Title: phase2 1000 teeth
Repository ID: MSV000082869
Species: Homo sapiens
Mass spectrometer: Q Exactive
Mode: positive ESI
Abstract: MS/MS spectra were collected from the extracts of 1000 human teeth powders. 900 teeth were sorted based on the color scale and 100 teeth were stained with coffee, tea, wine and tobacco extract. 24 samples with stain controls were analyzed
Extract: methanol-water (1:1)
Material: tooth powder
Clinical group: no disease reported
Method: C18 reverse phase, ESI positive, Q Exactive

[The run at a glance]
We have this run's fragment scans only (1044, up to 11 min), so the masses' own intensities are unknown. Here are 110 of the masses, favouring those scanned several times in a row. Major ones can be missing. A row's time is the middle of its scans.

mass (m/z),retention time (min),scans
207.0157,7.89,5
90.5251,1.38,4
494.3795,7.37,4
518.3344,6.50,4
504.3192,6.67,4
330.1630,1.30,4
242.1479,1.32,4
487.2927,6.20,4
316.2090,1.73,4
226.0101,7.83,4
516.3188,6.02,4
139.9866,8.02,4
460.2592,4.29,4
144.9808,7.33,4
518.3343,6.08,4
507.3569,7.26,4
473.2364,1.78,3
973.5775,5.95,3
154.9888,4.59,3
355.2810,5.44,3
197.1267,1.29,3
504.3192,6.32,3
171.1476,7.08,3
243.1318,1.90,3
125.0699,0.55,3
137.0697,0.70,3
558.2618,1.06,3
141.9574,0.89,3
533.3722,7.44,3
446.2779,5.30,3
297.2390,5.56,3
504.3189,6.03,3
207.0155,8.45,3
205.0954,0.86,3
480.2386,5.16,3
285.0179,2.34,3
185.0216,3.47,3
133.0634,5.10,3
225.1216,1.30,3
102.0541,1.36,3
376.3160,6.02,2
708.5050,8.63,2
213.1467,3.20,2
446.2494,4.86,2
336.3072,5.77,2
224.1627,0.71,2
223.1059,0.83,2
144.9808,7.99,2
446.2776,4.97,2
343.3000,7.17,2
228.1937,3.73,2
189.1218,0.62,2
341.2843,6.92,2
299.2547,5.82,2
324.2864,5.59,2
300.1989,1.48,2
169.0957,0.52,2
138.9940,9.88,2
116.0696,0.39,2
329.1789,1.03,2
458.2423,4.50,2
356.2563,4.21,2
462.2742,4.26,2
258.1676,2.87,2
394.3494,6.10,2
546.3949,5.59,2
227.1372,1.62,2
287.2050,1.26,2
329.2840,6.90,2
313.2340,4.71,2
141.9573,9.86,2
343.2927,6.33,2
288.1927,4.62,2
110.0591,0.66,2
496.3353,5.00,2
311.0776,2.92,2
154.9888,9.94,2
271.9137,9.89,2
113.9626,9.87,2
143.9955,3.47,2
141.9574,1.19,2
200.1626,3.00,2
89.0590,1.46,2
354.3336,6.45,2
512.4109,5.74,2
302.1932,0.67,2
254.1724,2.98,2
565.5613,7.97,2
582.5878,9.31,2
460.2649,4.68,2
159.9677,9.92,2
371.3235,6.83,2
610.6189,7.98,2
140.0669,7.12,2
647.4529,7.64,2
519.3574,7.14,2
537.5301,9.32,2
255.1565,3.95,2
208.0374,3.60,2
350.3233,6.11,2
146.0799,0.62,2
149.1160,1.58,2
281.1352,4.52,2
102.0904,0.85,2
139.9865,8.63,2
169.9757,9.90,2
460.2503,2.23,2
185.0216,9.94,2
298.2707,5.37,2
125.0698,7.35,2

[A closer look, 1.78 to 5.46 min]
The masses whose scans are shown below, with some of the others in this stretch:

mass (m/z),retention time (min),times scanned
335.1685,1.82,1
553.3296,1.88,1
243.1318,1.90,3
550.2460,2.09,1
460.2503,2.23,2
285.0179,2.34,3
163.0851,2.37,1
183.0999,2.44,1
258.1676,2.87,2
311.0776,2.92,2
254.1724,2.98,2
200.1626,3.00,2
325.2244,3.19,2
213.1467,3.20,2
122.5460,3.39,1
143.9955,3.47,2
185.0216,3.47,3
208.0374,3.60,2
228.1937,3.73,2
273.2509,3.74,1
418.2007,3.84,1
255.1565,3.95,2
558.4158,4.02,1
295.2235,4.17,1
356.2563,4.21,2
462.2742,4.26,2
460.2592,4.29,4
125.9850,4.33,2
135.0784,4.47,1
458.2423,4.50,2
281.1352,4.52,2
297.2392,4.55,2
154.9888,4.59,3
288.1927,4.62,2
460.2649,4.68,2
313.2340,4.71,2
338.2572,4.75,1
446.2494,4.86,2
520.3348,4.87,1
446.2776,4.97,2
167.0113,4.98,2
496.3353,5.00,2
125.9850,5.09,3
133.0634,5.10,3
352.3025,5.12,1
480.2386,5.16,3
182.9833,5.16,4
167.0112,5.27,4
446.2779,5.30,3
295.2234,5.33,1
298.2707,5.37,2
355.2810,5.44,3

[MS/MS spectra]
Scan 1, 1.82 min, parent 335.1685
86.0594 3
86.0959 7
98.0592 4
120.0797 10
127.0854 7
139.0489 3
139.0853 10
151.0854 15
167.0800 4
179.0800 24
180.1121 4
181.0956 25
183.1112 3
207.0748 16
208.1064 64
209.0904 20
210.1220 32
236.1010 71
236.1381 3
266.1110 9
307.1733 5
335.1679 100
Ion C16H23N4O4+, likely [M+H]+ of C16H22N4O4; structure open.
Assigned peaks:
- 86.0594 = C4H8NO+
- 86.0959 = C5H12N+
- 98.0592 = C5H8NO+
- 120.0797 = C8H10N+
- 127.0854 = C6H11N2O+
- 139.0489 = C6H7N2O2+ (loss of C10H16N2O2)
- 139.0853 = C7H11N2O+ (loss of C9H12N2O3)
- 151.0854 = C8H11N2O+ (loss of C8H12N2O3)
- 167.0800 = C8H11N2O2+ (loss of C8H12N2O2)
- 179.0800 = C9H11N2O2+ (loss of C7H12N2O2)
- 180.1121 = C9H14N3O+ (loss of C7H9NO3)
- 181.0956 = C9H13N2O2+ (loss of C7H10N2O2)
- 183.1112 = C9H15N2O2+ (loss of C7H8N2O2)
- 207.0748 = C10H11N2O3+ (loss of C6H12N2O)
- 208.1064 = C10H14N3O2+ (loss of C6H9NO2)
- 209.0904 = C10H13N2O3+ (loss of C6H10N2O)
- 210.1220 = C10H16N3O2+ (loss of C6H7NO2)
- 236.1010 = C11H14N3O3+ (loss of C5H9NO)
- 236.1381 = C12H18N3O2+ (loss of C4H5NO2)
- 266.1110 = C12H16N3O4+ (loss of C4H7N)
- 307.1733 = C15H23N4O3+ (loss of CO)
- 335.1679 = C16H23N4O4+ precursor

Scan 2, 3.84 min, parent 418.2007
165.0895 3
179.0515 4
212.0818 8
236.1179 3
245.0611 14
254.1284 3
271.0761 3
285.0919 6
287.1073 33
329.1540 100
Composition C23H32NO4S+; not identified further.
Assigned peaks:
- 179.0515 = C10H11OS+
- 245.0611 = C14H13O2S+ (loss of C9H19NO2)
- 285.0919 = C17H17O2S+ (loss of C6H15NO2)
- 287.1073 = C17H19O2S+ (loss of C6H13NO2)
- 329.1540 = C20H25O2S+ (loss of C3H7NO2)

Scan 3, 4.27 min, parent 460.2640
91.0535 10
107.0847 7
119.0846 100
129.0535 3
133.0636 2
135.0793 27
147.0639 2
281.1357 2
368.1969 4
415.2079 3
Ion formula probably C25H35N5NaO2+. This scan alone may not settle the call.
Assigned peaks:
- 91.0535 = C7H7+
- 107.0847 = C8H11+
- 119.0846 = C9H11+
- 135.0793 = C9H11O+
Chance of each structure for C25H35N5O2 [M+Na]+:
- 0.27 N=C(N)c1ccc(OCCCC2CCN(CCCOc3ccc(C(=N)N)cc3)CC2)cc1
- 0.73 something else

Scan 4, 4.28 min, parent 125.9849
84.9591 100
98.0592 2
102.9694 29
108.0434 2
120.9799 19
Probably not a sample metabolite as such: calcium adduct ion, CaC3H4NO2+.

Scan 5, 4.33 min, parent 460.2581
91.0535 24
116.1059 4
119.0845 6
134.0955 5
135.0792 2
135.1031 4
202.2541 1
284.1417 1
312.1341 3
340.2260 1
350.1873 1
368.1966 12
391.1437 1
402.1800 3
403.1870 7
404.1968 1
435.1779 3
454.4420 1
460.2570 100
Fragments with one fitting formula: 135.0792 C9H11O+, 134.0955 C9H12N+, 119.0845 C9H11+, 116.1059 C6H14NO+, 91.0535 C7H7+. Commonly read as 91.0535 (benzyl or tropylium), though other structures fit. No formula scored well. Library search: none.

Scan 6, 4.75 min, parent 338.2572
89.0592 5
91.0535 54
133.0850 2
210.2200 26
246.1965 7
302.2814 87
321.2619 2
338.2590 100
Composition C21H37ClN+; not identified further. Likely class: Benzene and substituted derivatives.
Assigned peaks:
- 91.0535 = C7H7+
- 210.2200 = C14H28N+ (loss of C7H9Cl)
- 246.1965 = C14H29ClN+ (loss of C7H8)
- 302.2814 = C21H36N+ (loss of HCl)
- 338.2590 = C21H37ClN+ precursor

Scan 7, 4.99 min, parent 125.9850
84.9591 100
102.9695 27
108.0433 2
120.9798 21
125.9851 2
Probably not a sample metabolite as such: calcium adduct ion, CaC3H4NO2+.

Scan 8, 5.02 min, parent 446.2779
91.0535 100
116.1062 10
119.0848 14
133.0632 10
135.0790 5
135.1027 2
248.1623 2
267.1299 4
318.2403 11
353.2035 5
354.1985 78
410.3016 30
Ion C27H41ClNO2+, likely [M]+ of C27H41ClNO2; structure open. Likely class: Benzene and substituted derivatives. This scan alone may not settle the call.
Assigned peaks:
- 91.0535 = C7H7+
- 116.1062 = C6H14NO+
- 119.0848 = C9H11+
- 133.0632 = C9H9O+
- 135.0790 = C9H11O+
- 318.2403 = C20H32NO2+ (loss of C7H9Cl)
- 410.3016 = C27H40NO2+ (loss of HCl)
Chance of each structure for C27H41ClNO2 [M]+:
- 0.38 Strepthonium A, CC(C)(C)CC(C)(C)c1ccc(OCCOCC[N+](C)(C)Cc2ccccc2)c(Cl)c1
- 0.62 something else

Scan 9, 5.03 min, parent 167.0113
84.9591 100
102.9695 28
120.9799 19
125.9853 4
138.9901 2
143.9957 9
Likely inorganic or metal-containing ion.

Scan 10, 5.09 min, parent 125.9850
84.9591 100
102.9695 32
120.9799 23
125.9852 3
Probably not a sample metabolite as such: calcium adduct ion, CaC3H4NO2+.

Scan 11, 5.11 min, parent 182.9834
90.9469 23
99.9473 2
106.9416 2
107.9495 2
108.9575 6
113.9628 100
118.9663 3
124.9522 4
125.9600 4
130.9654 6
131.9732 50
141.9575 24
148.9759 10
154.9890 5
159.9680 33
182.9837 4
Probably not a sample metabolite as such: iron adduct ion, FeC5H7N2O2+.

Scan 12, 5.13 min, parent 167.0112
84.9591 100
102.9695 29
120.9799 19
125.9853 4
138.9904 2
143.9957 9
Likely inorganic or metal-containing ion.

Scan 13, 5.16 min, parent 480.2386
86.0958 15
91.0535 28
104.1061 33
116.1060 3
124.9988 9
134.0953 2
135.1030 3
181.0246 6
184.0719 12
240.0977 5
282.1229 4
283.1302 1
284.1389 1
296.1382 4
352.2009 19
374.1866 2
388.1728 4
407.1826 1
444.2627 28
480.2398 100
Neutral losses: HCl to 444.2627. Fragments with one fitting formula: 134.0953 C9H12N+, 116.1060 C6H14NO+, 104.1061 C5H14NO+, 91.0535 C7H7+, 86.0958 C5H12N+. Commonly read as 104.1061 (choline), 91.0535 (benzyl or tropylium), though other structures fit. No formula scored well. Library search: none.

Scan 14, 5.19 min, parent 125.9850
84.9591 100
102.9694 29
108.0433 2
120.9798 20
Probably not a sample metabolite as such: calcium adduct ion, CaC3H4NO2+.

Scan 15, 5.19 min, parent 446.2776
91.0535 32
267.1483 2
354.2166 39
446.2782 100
[M]+ of C27H41ClNO2; best candidate, uncertain: Strepthonium A, CC(C)(C)CC(C)(C)c1ccc(OCCOCC[N+](C)(C)Cc2ccccc2)c(Cl)c1.
Assigned peaks:
- 91.0535 = C7H7+
- 267.1483 = C16H24ClO+ (loss of C11H17NO)
- 354.2166 = C20H33ClNO2+ (loss of C7H8)
- 446.2782 = C27H41ClNO2+ precursor
Chance of each structure for C27H41ClNO2 [M]+:
- 0.65 Strepthonium A, CC(C)(C)CC(C)(C)c1ccc(OCCOCC[N+](C)(C)Cc2ccccc2)c(Cl)c1
- 0.35 something else

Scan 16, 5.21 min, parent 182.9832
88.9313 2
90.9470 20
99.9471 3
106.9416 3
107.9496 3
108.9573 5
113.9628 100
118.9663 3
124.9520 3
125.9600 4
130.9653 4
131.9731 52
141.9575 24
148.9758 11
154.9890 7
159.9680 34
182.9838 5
Probably not a sample metabolite as such: iron adduct ion, FeC5H7N2O2+.

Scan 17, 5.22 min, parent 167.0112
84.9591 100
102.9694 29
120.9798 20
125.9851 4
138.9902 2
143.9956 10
Likely inorganic or metal-containing ion.

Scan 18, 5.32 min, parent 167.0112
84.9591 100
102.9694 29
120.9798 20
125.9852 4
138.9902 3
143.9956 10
Likely inorganic or metal-containing ion.

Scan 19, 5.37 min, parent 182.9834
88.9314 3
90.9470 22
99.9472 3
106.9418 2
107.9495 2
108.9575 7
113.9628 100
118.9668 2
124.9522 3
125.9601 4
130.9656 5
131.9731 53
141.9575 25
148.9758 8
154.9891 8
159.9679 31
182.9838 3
Probably not a sample metabolite as such: iron adduct ion, FeC5H7N2O2+.

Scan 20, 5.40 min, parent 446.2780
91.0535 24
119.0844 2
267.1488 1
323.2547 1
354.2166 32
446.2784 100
[M]+ of C27H41ClNO2; best candidate, uncertain: Strepthonium A, CC(C)(C)CC(C)(C)c1ccc(OCCOCC[N+](C)(C)Cc2ccccc2)c(Cl)c1. Likely class: Benzene and substituted derivatives.
Assigned peaks:
- 91.0535 = C7H7+
- 119.0844 = C9H11+
- 267.1488 = C16H24ClO+ (loss of C11H17NO)
- 354.2166 = C20H33ClNO2+ (loss of C7H8)
- 446.2784 = C27H41ClNO2+ precursor
Chance of each structure for C27H41ClNO2 [M]+:
- 0.65 Strepthonium A, CC(C)(C)CC(C)(C)c1ccc(OCCOCC[N+](C)(C)Cc2ccccc2)c(Cl)c1
- 0.35 something else

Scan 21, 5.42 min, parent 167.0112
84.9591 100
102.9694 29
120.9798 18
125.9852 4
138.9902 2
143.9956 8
Likely inorganic or metal-containing ion.

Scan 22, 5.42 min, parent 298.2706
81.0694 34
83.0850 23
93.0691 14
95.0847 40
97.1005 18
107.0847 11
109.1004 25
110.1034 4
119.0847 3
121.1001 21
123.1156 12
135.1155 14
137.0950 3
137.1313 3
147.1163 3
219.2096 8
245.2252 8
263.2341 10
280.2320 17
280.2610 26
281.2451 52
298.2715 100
Tentatively the lipid NAE 16:1 (C18H35NO2, [M+H]+).
Assigned peaks:
- 81.0694 = C6H9+
- 83.0850 = C6H11+
- 93.0691 = C7H9+
- 95.0847 = C7H11+
- 97.1005 = C7H13+
- 107.0847 = C8H11+
- 109.1004 = C8H13+ (loss of C10H23NO2)
- 119.0847 = C9H11+
- 121.1001 = C9H13+
- 123.1156 = C9H15+ (loss of C9H21NO2)
- 135.1155 = C10H15+
- 137.0950 = C9H13O+
- 137.1313 = C10H17+ (loss of C8H19NO2)
- 147.1163 = C11H15+
- 219.2096 = C16H27+
- 245.2252 = C18H29+ (loss of 2 H2O + NH3)
- 263.2341 = C18H31O+ (loss of H2O + NH3)
- 280.2610 = C18H34NO+ (loss of H2O)
- 281.2451 = C18H33O2+ (loss of NH3)
- 298.2715 = C18H36NO2+ precursor

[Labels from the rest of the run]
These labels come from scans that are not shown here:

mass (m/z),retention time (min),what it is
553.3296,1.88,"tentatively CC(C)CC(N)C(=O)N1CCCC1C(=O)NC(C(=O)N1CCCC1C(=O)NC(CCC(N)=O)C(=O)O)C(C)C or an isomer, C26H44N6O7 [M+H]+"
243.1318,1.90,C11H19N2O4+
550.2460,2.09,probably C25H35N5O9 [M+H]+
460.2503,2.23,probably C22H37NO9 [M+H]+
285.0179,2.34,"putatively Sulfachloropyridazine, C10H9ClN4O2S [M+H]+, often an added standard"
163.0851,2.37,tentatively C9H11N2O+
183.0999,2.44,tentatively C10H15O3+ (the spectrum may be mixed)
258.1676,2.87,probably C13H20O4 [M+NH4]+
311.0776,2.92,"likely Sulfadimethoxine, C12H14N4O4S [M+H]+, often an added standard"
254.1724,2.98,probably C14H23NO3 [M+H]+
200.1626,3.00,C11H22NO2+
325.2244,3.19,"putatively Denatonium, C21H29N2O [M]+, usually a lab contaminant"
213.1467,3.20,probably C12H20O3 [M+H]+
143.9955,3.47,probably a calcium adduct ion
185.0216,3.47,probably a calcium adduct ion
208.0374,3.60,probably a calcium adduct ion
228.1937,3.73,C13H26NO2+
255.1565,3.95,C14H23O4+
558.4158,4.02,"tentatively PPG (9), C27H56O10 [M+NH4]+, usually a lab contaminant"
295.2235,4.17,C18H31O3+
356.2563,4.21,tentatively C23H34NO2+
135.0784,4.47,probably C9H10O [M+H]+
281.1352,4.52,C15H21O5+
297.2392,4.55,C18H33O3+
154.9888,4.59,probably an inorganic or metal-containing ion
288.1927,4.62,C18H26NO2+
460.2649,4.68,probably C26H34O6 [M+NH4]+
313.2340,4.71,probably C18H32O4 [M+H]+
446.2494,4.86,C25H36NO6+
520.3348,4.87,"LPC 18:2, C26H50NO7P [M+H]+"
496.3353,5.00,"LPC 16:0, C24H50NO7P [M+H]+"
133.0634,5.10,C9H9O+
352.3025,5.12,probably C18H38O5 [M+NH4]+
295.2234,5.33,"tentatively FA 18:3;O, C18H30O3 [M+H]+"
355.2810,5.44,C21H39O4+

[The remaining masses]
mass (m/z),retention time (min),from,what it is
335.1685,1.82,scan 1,probably C16H22N4O4 [M+H]+
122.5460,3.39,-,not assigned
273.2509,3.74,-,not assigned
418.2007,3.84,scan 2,C23H32NO4S+
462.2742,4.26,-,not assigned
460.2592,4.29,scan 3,tentatively C25H35N5NaO2+
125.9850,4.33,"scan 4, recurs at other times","probably a calcium adduct ion (perhaps background, or a peak's tail)"
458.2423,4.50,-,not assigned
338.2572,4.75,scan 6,C21H37ClN+
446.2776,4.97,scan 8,probably C27H41ClNO2 [M]+
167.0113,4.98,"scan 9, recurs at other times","probably an inorganic or metal-containing ion (perhaps background, or a peak's tail)"
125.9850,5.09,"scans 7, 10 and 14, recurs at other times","probably a calcium adduct ion (perhaps background, or a peak's tail)"
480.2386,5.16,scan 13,not assigned
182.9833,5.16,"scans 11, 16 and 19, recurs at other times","probably an iron adduct ion (perhaps background, or a peak's tail)"
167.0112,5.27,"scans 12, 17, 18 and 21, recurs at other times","probably an inorganic or metal-containing ion (perhaps background, or a peak's tail)"
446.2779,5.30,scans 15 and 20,"tentatively Strepthonium A, C27H41ClNO2 [M]+"
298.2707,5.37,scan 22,"tentatively NAE 16:1, C18H35NO2 [M+H]+"